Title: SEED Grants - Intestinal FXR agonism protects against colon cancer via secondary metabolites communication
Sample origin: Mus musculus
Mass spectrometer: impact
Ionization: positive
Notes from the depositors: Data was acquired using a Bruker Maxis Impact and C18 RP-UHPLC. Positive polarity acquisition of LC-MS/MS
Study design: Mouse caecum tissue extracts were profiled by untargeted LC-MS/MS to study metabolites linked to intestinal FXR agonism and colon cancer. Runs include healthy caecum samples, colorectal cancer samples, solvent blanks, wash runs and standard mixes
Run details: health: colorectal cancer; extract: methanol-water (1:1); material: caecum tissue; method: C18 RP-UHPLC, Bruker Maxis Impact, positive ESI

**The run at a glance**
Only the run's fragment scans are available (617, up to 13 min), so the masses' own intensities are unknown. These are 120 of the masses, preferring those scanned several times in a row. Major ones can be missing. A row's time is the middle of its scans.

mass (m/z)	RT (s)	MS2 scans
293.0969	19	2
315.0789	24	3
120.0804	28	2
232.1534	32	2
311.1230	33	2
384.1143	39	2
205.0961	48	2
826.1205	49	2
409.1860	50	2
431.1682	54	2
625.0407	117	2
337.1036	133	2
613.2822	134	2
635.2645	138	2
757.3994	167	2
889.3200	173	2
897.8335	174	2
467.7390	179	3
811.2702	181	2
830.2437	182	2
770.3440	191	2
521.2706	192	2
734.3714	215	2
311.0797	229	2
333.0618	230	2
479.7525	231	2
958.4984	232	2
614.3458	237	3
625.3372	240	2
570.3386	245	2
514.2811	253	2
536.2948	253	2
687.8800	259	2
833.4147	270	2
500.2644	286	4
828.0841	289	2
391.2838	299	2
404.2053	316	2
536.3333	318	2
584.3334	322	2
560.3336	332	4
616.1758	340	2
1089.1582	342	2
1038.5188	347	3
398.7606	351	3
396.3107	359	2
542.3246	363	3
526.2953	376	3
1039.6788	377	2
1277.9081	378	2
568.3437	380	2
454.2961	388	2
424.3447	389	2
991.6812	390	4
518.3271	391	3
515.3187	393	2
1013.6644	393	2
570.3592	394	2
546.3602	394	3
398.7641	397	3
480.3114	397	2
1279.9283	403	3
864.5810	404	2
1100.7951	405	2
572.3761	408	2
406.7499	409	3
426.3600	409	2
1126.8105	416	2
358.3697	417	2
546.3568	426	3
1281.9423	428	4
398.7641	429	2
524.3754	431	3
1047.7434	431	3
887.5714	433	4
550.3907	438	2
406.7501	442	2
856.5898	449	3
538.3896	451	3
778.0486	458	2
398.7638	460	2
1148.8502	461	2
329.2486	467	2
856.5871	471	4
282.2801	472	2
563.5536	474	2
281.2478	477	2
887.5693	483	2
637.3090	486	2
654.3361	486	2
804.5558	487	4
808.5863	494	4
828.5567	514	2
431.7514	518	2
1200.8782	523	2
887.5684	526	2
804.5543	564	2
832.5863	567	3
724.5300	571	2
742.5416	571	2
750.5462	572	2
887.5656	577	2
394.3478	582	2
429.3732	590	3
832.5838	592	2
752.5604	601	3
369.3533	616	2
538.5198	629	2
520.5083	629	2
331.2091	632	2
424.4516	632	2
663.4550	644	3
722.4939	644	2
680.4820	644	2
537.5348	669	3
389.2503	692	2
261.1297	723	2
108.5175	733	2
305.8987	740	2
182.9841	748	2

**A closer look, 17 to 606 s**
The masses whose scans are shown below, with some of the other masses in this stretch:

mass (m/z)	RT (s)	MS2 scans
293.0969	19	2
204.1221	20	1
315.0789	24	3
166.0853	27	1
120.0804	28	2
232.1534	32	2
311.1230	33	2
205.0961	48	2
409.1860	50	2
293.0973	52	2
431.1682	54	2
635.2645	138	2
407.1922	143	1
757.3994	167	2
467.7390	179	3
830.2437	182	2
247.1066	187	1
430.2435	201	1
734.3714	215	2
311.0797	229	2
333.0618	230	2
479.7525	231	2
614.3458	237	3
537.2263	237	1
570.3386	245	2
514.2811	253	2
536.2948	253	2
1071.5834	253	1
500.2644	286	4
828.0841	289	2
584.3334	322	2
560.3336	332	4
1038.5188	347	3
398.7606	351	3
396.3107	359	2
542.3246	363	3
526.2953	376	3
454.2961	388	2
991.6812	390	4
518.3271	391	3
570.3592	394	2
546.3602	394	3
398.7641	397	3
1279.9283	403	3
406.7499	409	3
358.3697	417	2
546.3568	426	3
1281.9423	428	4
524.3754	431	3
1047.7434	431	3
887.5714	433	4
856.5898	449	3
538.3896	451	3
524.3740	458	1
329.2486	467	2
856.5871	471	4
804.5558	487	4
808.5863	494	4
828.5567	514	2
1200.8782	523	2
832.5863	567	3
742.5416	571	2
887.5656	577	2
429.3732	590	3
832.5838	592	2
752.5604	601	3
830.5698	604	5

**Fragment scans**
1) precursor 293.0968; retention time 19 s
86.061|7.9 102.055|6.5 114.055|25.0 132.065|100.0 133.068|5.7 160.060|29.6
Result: Likely EDTA, O=C(O)CN(CCN(CC(=O)O)CC(=O)O)CC(=O)O or a close isomer (C10H16N2O8, [M+H]+). (p = 0.89). Class: Carboxylic acids and derivatives.
Annotated peaks:
- 160.060 C6H10NO4+ (loss of C4H7NO4)
- 132.065 C5H10NO3+ (loss of C5H7NO5)
- 114.055 C5H8NO2+ (loss of C5H9NO6)
- 102.055 C4H8NO2+ (loss of C6H9NO6)
- 86.061 C4H8NO+
Possible structures for C10H16N2O8 [M+H]+ (probability):
- EDTA, O=C(O)CN(CCN(CC(=O)O)CC(=O)O)CC(=O)O (40%)
- CC(=O)ON(CCN(CC(=O)O)CC(=O)O)CC(=O)O (5%)
- O=CC(O)N(CCN(CC(=O)O)CC(=O)O)CC(=O)O (5%)
- not listed (50%)

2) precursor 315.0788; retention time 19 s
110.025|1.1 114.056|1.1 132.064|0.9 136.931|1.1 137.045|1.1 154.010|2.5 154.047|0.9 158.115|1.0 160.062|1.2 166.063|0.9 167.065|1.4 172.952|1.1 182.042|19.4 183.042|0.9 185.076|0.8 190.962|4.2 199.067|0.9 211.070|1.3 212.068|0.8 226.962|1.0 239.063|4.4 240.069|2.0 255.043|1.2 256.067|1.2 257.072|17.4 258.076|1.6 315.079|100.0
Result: Elutes with scan 1, and the two masses fit one molecule, C10H16N2O8, as [M+H]+ there and [M+Na]+ here. Likely EDTA, O=C(O)CN(CCN(CC(=O)O)CC(=O)O)CC(=O)O (C10H16N2O8, [M+Na]+). (p = 0.88). Class: Carboxylic acids and derivatives.
Annotated peaks:
- 315.079 precursor
- 257.072 C8H14N2NaO6+ (loss of C2H2O2)
- 239.063 C8H12N2NaO5+ (loss of C2H4O3)
- 199.067 C6H12N2NaO4+ (loss of C4H4O4)
- 185.076 C4H13N2O6+ (loss of C6H3NaO2)
- 183.042 C7H7N2O4+
- 182.042 C6H9NNaO4+ (loss of C4H7NO4)
- 167.065 C4H11N2O5+ (loss of C6H5NaO3)
- 160.062 C6H10NO4+ (*CCN(CC(=O)O)CC(=O)O)
- 154.047 C5H9NNaO3+ (loss of C5H7NO5)
- 154.010 C4H5NNaO4+ (loss of C6H11NO4)
- 137.045 C4H9O5+ (loss of C6H7N2NaO3)
- 132.064 C5H10NO3+ (loss of C5H6NNaO5)
- 114.056 C5H8NO2+
- 110.025 C5H4NO2+
Possible structures for C10H16N2O8 [M+Na]+ (probability):
- EDTA, O=C(O)CN(CCN(CC(=O)O)CC(=O)O)CC(=O)O (88%)
- not listed (12%)

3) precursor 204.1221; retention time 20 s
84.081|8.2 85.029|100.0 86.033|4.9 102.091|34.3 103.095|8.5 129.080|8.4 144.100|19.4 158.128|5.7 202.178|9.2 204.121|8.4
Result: [M]+ of C9H18NO4; a weak lead is Acetylcarnitine, CC(=O)OC(CC(=O)O)C[N+](C)(C)C or something close to it. (p = 0.62).
Annotated peaks:
- 204.121 precursor
- 144.100 C7H14NO2+ (loss of C2H4O2)
- 102.091 C5H12NO+ (loss of C4H6O3)
- 85.029 C4H5O2+ (loss of C5H13NO2)
- 84.081 C5H10N+ (loss of C4H8O4)

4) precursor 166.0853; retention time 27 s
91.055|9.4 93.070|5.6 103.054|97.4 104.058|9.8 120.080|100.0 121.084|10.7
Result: [M+H]+ of C9H11NO2; best candidate, uncertain: Phenylalanine, NC(Cc1ccccc1)C(=O)O. (p = 0.67).
Annotated peaks:
- 120.080 C8H10N+ (loss of CH2O2)
- 103.054 C8H7+ (loss of CH5NO2)
- 93.070 C7H9+ (loss of C2H3NO2)
- 91.055 C7H7+ (loss of C2H5NO2)
Possible structures for C9H11NO2 [M+H]+ (probability):
- Phenylalanine, NC(Cc1ccccc1)C(=O)O (67%)
- not listed (33%)

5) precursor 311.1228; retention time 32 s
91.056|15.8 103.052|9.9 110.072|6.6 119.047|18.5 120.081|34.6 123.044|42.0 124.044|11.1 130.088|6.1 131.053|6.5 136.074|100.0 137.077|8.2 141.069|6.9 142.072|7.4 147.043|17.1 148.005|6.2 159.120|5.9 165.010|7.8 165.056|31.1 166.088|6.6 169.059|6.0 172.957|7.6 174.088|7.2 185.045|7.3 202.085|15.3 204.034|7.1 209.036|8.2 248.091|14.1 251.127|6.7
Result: Likely Glutamyltyrosine, NC(CCC(=O)NC(Cc1ccc(O)cc1)C(=O)O)C(=O)O (C14H18N2O6, [M+H]+). (p = 0.70). Class: Carboxylic acids and derivatives.
Annotated peaks:
- 248.091 C13H14NO4+ (loss of CH5NO2)
- 202.085 C12H12NO2+ (loss of C2H7NO4)
- 185.045 C8H9O5+ (loss of C6H10N2O)
- 166.088 C9H12NO2+ (loss of C5H7NO4)
- 165.056 C9H9O3+ (*C(Cc1ccc(O)cc1)C(=O)O)
- 147.043 C9H7O2+ (loss of C5H12N2O4)
- 141.069 C11H9+ (loss of C3H10N2O6)
- 136.074 C8H10NO+ tyrosine immonium
- 130.088 C6H12NO2+ (loss of C8H7NO4)
- 123.044 C7H7O2+ (loss of C7H12N2O4)
- 120.081 C8H10N+ phenylalanine immonium
- 119.047 C3H7N2O3+ (loss of C11H12O3)
- 103.052 C3H7N2O2+
- 91.056 C7H7+ benzyl/tropylium
Possible structures for C14H18N2O6 [M+H]+ (probability):
- Glutamyltyrosine, NC(CCC(=O)NC(Cc1ccc(O)cc1)C(=O)O)C(=O)O (70%)
- tyrosylglutamic acid, NC(Cc1ccc(O)cc1)C(=O)NC(CCC(=O)O)C(=O)O (3%)
- not listed (27%)

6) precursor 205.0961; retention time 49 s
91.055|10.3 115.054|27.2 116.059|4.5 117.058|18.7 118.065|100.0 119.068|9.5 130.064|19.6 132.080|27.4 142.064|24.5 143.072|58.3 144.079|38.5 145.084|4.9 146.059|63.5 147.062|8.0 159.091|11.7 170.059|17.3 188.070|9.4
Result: Likely Tryptophan, NC(Cc1c[nH]c2ccccc12)C(=O)O (C11H12N2O2, [M+H]+). (p = 0.72).
Annotated peaks:
- 188.070 C11H10NO2+ (loss of NH3)
- 170.059 C11H8NO+ (loss of H2O + NH3)
- 159.091 C10H11N2+ tryptophan immonium
- 146.059 C9H8NO+ (loss of C2H5NO)
- 144.079 C10H10N+ (loss of CH3NO2)
- 142.064 C10H8N+ (loss of CH5NO2)
- 132.080 C9H10N+ (*Cc1c[nH]c2ccccc12)
- 130.064 C9H8N+ indolylmethyl (quinolinium)
- 118.065 C8H8N+ (*c1c[nH]c2ccccc12)
- 115.054 C9H7+ (loss of C2H6N2O2)
- 91.055 C7H7+ (loss of C4H6N2O2)
Possible structures for C11H12N2O2 [M+H]+ (probability):
- Tryptophan, NC(Cc1c[nH]c2ccccc12)C(=O)O (72%)
- not listed (28%)

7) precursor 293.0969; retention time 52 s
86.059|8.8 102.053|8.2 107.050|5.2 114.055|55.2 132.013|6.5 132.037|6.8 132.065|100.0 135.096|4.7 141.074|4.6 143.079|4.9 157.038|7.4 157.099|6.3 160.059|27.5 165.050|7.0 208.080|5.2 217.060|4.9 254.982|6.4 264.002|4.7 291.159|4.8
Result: [M+H]+ of C10H16N2O8; best candidate, uncertain: EDTA, O=C(O)CN(CCN(CC(=O)O)CC(=O)O)CC(=O)O. (p = 0.56). Class: Carboxylic acids and derivatives.
Annotated peaks:
- 208.080 C7H14NO6+ (loss of C3H3NO2)
- 165.050 C4H9N2O5+ (loss of C6H8O3)
- 160.059 C6H10NO4+ (loss of C4H7NO4)
- 157.038 C9H5N2O+
- 132.065 C5H10NO3+ (loss of C5H7NO5)
- 114.055 C5H8NO2+ (loss of C5H9NO6)
- 107.050 C7H7O+ (loss of C3H10N2O7)
- 86.059 C4H8NO+
Possible structures for C10H16N2O8 [M+H]+ (probability):
- EDTA, O=C(O)CN(CCN(CC(=O)O)CC(=O)O)CC(=O)O (56%)
- CC(=O)ON(CCN(CC(=O)O)CC(=O)O)CC(=O)O (5%)
- O=CC(O)N(CCN(CC(=O)O)CC(=O)O)CC(=O)O (5%)
- not listed (34%)

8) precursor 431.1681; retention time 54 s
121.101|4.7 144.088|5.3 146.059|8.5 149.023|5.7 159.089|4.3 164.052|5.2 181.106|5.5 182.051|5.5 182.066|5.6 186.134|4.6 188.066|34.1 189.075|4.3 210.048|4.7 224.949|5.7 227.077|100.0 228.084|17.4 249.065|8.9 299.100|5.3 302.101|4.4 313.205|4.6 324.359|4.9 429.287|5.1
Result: Best ion formula, uncertain: C22H24N4NaO4+. Another ion of the same compound would help confirm this. (p = 0.56).
Annotated peaks:
- 210.048 C6H9N3NaO4+
- 189.075 C7H10N4NaO+
- 181.106 C6H14N4NaO+
- 149.023 C8H5O3+
- 121.101 C9H13+

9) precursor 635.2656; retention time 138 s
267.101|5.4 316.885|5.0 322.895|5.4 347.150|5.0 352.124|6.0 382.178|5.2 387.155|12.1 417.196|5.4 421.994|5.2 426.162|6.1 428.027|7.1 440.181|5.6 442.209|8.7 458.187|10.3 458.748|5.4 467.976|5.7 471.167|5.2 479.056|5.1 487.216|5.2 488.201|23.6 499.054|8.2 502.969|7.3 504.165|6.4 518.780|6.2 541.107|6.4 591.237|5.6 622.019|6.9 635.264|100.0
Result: Ion C26H40N6NaO11+, likely [M+Na]+ of C26H40N6O11; structure open. Another ion of the same compound would help confirm this. (p = 0.85)

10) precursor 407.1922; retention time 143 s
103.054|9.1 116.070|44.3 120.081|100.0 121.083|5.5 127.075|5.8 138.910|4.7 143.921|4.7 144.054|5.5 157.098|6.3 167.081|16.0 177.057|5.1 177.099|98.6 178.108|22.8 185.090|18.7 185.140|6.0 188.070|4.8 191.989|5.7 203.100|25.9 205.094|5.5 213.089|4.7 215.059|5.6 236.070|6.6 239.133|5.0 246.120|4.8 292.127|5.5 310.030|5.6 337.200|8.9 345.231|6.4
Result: Ion C19H27N4O6+, likely [M+H]+ of C19H26N4O6; structure open. (p = 0.76).
Annotated peaks:
- 292.127 C14H18N3O4+ (loss of C5H9NO2)
- 239.133 C7H19N4O5+ (loss of C12H8O)
- 203.100 C8H15N2O4+
- 188.070 C11H10NO2+
- 185.140 C8H17N4O+
- 185.090 C8H13N2O3+
- 178.108 C7H16NO4+
- 177.099 C5H13N4O3+
- 167.081 C8H11N2O2+
- 157.098 C7H13N2O2+
- 144.054 C8H6N3+
- 127.075 C7H11O2+
- 120.081 C8H10N+
- 116.070 C5H10NO2+
- 103.054 C8H7+
Possible structures for C19H26N4O6 [M+H]+ (probability):
- NCC(=O)NC(Cc1ccccc1)C(=O)NC(CO)C(=O)N1CCCC1C(=O)O (34%)
- NC(Cc1ccccc1)C(=O)NCC(=O)NC(CO)C(=O)N1CCCC1C(=O)O (in silico) (4%)
- NC(CO)C(=O)NCC(=O)NC(Cc1ccccc1)C(=O)N1CCCC1C(=O)O (in silico) (3%)
- not listed (59%)

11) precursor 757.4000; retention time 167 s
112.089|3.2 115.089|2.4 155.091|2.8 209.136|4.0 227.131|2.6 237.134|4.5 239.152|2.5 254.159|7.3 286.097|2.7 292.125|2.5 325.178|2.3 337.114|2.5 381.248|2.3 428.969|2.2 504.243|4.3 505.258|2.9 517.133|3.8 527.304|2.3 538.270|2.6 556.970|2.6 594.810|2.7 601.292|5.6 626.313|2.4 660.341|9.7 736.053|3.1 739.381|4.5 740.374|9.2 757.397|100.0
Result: Best ion formula, uncertain: C35H53N10O9+. (p = 0.59).
Annotated peaks:
- 757.397 precursor
- 740.374 C35H50N9O9+ (loss of NH3)
- 739.381 C35H51N10O8+ (loss of H2O)
Possible structures for C35H52N10O9 [M+H]+ (probability):
- [des-Phe(8), des-Arg(9)]-bradykinin, N=C(N)NCCCC(N)C(=O)N1CCCC1C(=O)N1CCCC1C(=O)NCC(=O)NC(Cc1ccccc1)C(=O)NC(CO)C(=O)N1CCCC1C(=O)O (44%)
- not listed (56%)

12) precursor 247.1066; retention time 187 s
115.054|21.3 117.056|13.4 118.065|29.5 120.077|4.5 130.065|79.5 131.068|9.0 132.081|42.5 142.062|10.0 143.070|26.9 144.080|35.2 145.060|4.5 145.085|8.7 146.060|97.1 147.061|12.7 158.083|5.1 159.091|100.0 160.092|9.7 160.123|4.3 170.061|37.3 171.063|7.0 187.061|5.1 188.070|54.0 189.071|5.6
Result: [M+H]+ of C13H14N2O3; a weak lead is N-Acetyltryptophan, CC(=O)NC(Cc1c[nH]c2ccccc12)C(=O)O or something close to it. (p = 0.66).
Annotated peaks:
- 188.070 C11H10NO2+ (loss of C2H5NO)
- 170.061 C11H8NO+ (loss of C2H7NO2)
- 159.091 C10H11N2+ (loss of C3H4O3)
- 146.060 C9H8NO+ (loss of C4H7NO2)
- 145.060 C5H9N2O3+ (loss of C8H6)
- 144.080 C10H10N+ (loss of C3H5NO3)
- 143.070 C7H11O3+ (loss of C6H4N2)
- 132.081 C9H10N+ (loss of C4H5NO3)
- 130.065 C9H8N+ (loss of C4H7NO3)
- 118.065 C8H8N+ (loss of C5H7NO3)
- 117.056 C5H9O3+ (loss of C8H6N2)
- 115.054 C9H7+ (loss of C4H8N2O3)

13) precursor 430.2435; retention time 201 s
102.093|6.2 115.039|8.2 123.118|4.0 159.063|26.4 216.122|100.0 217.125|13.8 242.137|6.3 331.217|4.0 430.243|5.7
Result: Likely COC(=O)CCC(=O)OCCN1C(C)(C)CC(OC(=O)CCC(=O)OC)CC1(C)C (C21H35NO8, [M+H]+). (p = 0.75).
Annotated peaks:
- 430.243 precursor
- 242.137 C12H20NO4+ (loss of C9H16O4)
- 216.122 C10H18NO4+
- 123.118 C9H15+
- 115.039 C5H7O3+ (*C(=O)CCC(=O)OC)
- 102.093 C5H12NO+
Possible structures for C21H35NO8 [M+H]+ (probability):
- COC(=O)CCC(=O)OCCN1C(C)(C)CC(OC(=O)CCC(=O)OC)CC1(C)C (75%)
- not listed (25%)

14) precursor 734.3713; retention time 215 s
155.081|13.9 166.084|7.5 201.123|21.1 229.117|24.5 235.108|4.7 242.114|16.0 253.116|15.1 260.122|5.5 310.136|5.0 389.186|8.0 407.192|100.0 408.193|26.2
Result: Best ion formula, uncertain: C34H52N7O11+. (p = 0.59).
Annotated peaks:
- 235.108 C12H15N2O3+
- 201.123 C9H17N2O3+
- 155.081 C7H11N2O2+

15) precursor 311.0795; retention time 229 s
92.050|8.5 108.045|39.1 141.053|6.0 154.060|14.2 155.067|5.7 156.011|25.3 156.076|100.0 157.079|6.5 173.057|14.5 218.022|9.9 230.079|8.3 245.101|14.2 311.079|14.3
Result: [M+H]+ of C12H14N4O4S; best candidate, uncertain: Sulfadimethoxine, COc1cc(NS(=O)(=O)c2ccc(N)cc2)nc(OC)n1. A better scan would help confirm this. (p = 0.59).
Annotated peaks:
- 311.079 precursor
- 245.101 C12H13N4O2+ (loss of H2O2S)
- 218.022 C6H8N3O4S+ (loss of C6H7N)
- 173.057 C6H9N2O4+ (loss of C6H6N2S)
- 156.076 C6H10N3O2+ (loss of C6H5NO2S)
- 156.011 C6H6NO2S+ (loss of C6H9N3O2)
- 154.060 C6H8N3O2+ (loss of C6H7NO2S)
- 108.045 C6H6NO+
- 92.050 C6H6N+
Possible structures for C12H14N4O4S [M+H]+ (probability):
- Sulfadimethoxine, COc1cc(NS(=O)(=O)c2ccc(N)cc2)nc(OC)n1 (59%)
- Sulfadoxine, COc1ncnc(NS(=O)(=O)c2ccc(N)cc2)c1OC (6%)
- sulphamoprine, COc1cc(OC)nc(NS(=O)(=O)c2ccc(N)cc2)n1 (5%)
- not listed (30%)

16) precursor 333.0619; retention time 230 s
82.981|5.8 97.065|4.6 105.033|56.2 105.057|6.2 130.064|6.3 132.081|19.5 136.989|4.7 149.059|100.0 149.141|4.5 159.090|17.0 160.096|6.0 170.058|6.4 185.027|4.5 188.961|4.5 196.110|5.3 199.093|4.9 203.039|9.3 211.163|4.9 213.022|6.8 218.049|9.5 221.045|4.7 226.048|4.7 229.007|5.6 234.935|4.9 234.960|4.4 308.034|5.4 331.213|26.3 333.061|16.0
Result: Comes out with scan 15, and the two masses fit one molecule, C12H14N4O4S, as [M+H]+ there and [M+Na]+ here. [M+Na]+ of C12H14N4O4S; best candidate, uncertain: Sulfadimethoxine, COc1cc(NS(=O)(=O)c2ccc(N)cc2)nc(OC)n1. Another ion of the same compound would help confirm this. (p = 0.57).
Annotated peaks:
- 333.061 precursor
- 226.048 C11H9NNaO3+ (loss of CH5N3OS)
- 218.049 C8H12NO4S+ (loss of C4H2N3Na)
- 196.110 C9H14N3O2+ (loss of C3NNaO2S)
- 132.081 C9H10N+
- 97.065 C6H9O+
- 82.981 H3O3S+

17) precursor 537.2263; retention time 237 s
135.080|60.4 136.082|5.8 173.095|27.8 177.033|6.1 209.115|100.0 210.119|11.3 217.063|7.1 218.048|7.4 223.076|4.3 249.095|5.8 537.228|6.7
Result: Ion C26H37N2O8S+, likely [M+H]+ of C26H36N2O8S; structure open. (p = 0.80).
Annotated peaks:
- 537.228 precursor
- 218.048 C8H12NO4S+
- 173.095 C12H13O+
- 135.080 C9H11O+
Possible structures for C26H36N2O8S [M+H]+ (probability):
- CC(C)(c1ccc(OCC(O)CO)cc1)c1ccc(OCC(O)CSCC(N)C(=O)NCC(=O)O)cc1 (in silico) (16%)
- not listed (84%)

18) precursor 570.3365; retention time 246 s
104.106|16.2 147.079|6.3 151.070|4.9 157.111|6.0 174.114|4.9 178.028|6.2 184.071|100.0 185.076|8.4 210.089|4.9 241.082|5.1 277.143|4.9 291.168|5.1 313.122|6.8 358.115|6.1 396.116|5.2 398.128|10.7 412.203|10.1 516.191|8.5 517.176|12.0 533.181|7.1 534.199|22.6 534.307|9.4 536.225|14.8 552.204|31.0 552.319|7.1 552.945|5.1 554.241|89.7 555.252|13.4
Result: Best ion formula, uncertain: C26H53NO10P+. A better scan would help confirm this. Much of the strong signal is not assigned to this ion.

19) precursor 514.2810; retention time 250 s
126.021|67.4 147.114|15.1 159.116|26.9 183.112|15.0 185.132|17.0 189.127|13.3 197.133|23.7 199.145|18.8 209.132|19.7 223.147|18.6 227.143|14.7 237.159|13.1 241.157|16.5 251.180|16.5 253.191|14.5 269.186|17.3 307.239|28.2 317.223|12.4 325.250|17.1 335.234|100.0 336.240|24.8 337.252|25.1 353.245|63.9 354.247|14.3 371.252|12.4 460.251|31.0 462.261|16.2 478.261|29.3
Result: [M+H]+ of C26H43NO7S; best candidate, uncertain: 7-oxo-taurodeoxycholate, CC(CCC(=O)NCCS(=O)(=O)O)C1CCC2C3C(=O)CC4CC(O)CCC4(C)C3CC(O)C12C. (p = 0.64). Class: Steroids and steroid derivatives.
Annotated peaks:
- 478.261 C26H40NO5S+ (loss of 2 H2O)
- 460.251 C26H38NO4S+ (loss of 3 H2O)
- 353.245 C24H33O2+
- 337.252 C24H33O+
- 335.234 C24H31O+
- 325.250 C23H33O+
- 317.223 C24H29+
- 307.239 C23H31+
- 251.180 C19H23+
- 241.157 C17H21O+
- 227.143 C16H19O+
- 223.147 C17H19+
- 209.132 C16H17+
- 197.133 C15H17+
- 189.127 C13H17O+
- 185.132 C14H17+
- 159.116 C12H15+
- 126.021 C2H8NO3S+
Possible structures for C26H43NO7S [M+H]+ (probability):
- 7-oxo-taurodeoxycholate, CC(CCC(=O)NCCS(=O)(=O)O)C1CCC2C3C(=O)CC4CC(O)CCC4(C)C3CC(O)C12C (64%)
- not listed (36%)

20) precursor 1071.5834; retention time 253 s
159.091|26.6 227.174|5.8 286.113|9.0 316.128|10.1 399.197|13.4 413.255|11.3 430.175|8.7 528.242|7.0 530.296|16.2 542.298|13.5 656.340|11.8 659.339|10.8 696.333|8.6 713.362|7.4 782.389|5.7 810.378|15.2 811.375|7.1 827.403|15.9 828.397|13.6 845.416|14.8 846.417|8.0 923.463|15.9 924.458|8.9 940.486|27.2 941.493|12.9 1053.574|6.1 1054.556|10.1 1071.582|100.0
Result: Best ion formula, uncertain: C50H79N12O14+. (p = 0.64).
Annotated peaks:
- 1071.582 precursor
- 1054.556 C50H76N11O14+ (loss of NH3)
- 1053.574 C50H77N12O13+ (loss of H2O)
- 159.091 C10H11N2+

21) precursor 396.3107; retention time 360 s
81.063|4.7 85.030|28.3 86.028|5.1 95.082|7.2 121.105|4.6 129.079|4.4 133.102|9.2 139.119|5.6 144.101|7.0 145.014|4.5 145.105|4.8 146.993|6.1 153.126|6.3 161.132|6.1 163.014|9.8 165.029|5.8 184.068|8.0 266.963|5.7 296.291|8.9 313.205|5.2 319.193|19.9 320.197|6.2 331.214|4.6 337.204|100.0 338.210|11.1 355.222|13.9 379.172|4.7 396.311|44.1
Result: Best ion formula, uncertain: C23H42NO4+. A better scan would help confirm this. Much of the strong signal is not assigned to this ion.

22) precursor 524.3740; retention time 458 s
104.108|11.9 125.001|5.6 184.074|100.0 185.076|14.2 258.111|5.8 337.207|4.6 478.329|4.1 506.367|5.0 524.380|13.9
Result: Best ion formula, uncertain: C26H55NO7P+. (p = 0.89). Class: Glycerophospholipids. A better scan would help confirm this.
Annotated peaks:
- 478.329 C24H49NO6P+ (loss of C2H6O)
- 125.001 C2H6O4P+
- 104.108 C5H14NO+

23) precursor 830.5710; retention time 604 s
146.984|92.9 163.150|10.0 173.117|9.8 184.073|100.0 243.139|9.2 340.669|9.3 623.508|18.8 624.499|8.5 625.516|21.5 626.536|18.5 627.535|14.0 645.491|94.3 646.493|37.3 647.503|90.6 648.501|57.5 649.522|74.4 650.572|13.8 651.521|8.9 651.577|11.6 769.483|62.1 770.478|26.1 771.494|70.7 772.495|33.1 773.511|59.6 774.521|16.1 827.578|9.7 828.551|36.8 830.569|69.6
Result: Best ion formula, uncertain: C46H82NNaO8P+. (p = 0.56).
Annotated peaks:
- 830.569 precursor
- 773.511 C43H75NaO8P+ (loss of C3H7N)
- 771.494 C43H73NaO8P+ (loss of C3H9N)
- 173.117 C9H17O3+
- 163.150 C12H19+
- 146.984 C4H4O4P+

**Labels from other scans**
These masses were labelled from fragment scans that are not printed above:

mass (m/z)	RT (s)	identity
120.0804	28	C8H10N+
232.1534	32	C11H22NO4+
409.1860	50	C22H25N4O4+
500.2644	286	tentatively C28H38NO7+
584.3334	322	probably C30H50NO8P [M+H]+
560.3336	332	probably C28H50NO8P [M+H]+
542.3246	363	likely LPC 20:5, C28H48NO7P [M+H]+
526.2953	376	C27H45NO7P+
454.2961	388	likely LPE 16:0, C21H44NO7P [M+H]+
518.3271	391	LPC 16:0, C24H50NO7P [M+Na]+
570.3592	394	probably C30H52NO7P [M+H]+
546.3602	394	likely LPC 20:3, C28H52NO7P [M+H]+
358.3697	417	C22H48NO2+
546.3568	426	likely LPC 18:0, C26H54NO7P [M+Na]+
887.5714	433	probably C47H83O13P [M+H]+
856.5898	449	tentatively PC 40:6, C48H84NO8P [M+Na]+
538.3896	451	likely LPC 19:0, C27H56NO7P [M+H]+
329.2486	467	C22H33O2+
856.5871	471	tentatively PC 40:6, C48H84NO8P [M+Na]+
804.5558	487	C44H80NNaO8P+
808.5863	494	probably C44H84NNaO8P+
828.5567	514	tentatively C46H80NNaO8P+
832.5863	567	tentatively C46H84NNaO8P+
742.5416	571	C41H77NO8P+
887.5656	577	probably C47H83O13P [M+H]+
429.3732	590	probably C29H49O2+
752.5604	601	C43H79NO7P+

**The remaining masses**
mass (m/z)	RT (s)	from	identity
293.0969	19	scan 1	likely EDTA or an isomer, C10H16N2O8 [M+H]+, usually a lab contaminant
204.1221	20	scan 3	tentatively Acetylcarnitine or an isomer, C9H18NO4 [M]+
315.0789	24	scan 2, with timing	probably [M+Na]+ of the molecule that gives 293.0969 (likely EDTA or an isomer), usually a lab contaminant
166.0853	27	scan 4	tentatively Phenylalanine, C9H11NO2 [M+H]+
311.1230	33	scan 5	likely Glutamyltyrosine, C14H18N2O6 [M+H]+
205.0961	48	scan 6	likely Tryptophan, C11H12N2O2 [M+H]+
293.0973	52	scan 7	tentatively EDTA, C10H16N2O8 [M+H]+, usually a lab contaminant
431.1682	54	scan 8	tentatively C22H24N4NaO4+
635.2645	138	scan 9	probably C26H40N6O11 [M+Na]+
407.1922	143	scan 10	probably C19H26N4O6 [M+H]+
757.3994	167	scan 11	tentatively C35H53N10O9+
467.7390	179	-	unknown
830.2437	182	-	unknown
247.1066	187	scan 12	tentatively N-Acetyltryptophan or an isomer, C13H14N2O3 [M+H]+
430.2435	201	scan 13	likely COC(=O)CCC(=O)OCCN1C(C)(C)CC(OC(=O)CCC(=O)OC)CC1(C)C, C21H35NO8 [M+H]+, usually a lab contaminant
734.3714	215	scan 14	tentatively C34H52N7O11+
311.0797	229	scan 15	tentatively Sulfadimethoxine, C12H14N4O4S [M+H]+, often an added standard
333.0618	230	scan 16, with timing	probably [M+Na]+ of the molecule that gives 311.0797 (tentatively Sulfadimethoxine), often an added standard
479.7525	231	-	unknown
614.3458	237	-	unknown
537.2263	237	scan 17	probably C26H36N2O8S [M+H]+
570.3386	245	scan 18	tentatively C26H53NO10P+ (the spectrum may be mixed)
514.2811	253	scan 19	tentatively 7-oxo-taurodeoxycholate, C26H43NO7S [M+H]+
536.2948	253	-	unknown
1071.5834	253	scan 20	tentatively C50H79N12O14+
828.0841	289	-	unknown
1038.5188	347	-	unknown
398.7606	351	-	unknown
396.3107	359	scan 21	tentatively C23H42NO4+ (the spectrum may be mixed)
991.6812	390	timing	probably [2M+H]+ of the molecule that gives 518.3271 (LPC 16:0)
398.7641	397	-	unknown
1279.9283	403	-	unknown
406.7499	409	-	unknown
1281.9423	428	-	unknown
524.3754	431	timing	probably [M+H]+ of the molecule that gives 546.3568 (likely LPC 18:0)
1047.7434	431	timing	probably [2M+H]+ of the molecule that gives 546.3568 (likely LPC 18:0)
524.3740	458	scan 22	tentatively C26H55NO7P+
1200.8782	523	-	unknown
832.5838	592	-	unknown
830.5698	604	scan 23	tentatively C46H82NNaO8P+

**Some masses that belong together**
- At 19 s, 2 masses probably come from one molecule, likely EDTA or an isomer (C10H16N2O8), usually a lab contaminant: 293.0969 [M+H]+ and 315.0789 [M+Na]+.
- At 229 s, 2 masses probably come from one molecule, tentatively Sulfadimethoxine (C12H14N4O4S), often an added standard: 311.0797 [M+H]+ and 333.0618 [M+Na]+.
- At 391 s, 2 masses probably come from one molecule, LPC 16:0 (C24H50NO7P): 518.3271 [M+Na]+ and 991.6812 [2M+H]+.
- At 426 s, 3 masses probably come from one molecule, likely LPC 18:0 (C26H54NO7P): 546.3568 [M+Na]+, 524.3754 [M+H]+ and 1047.7434 [2M+H]+.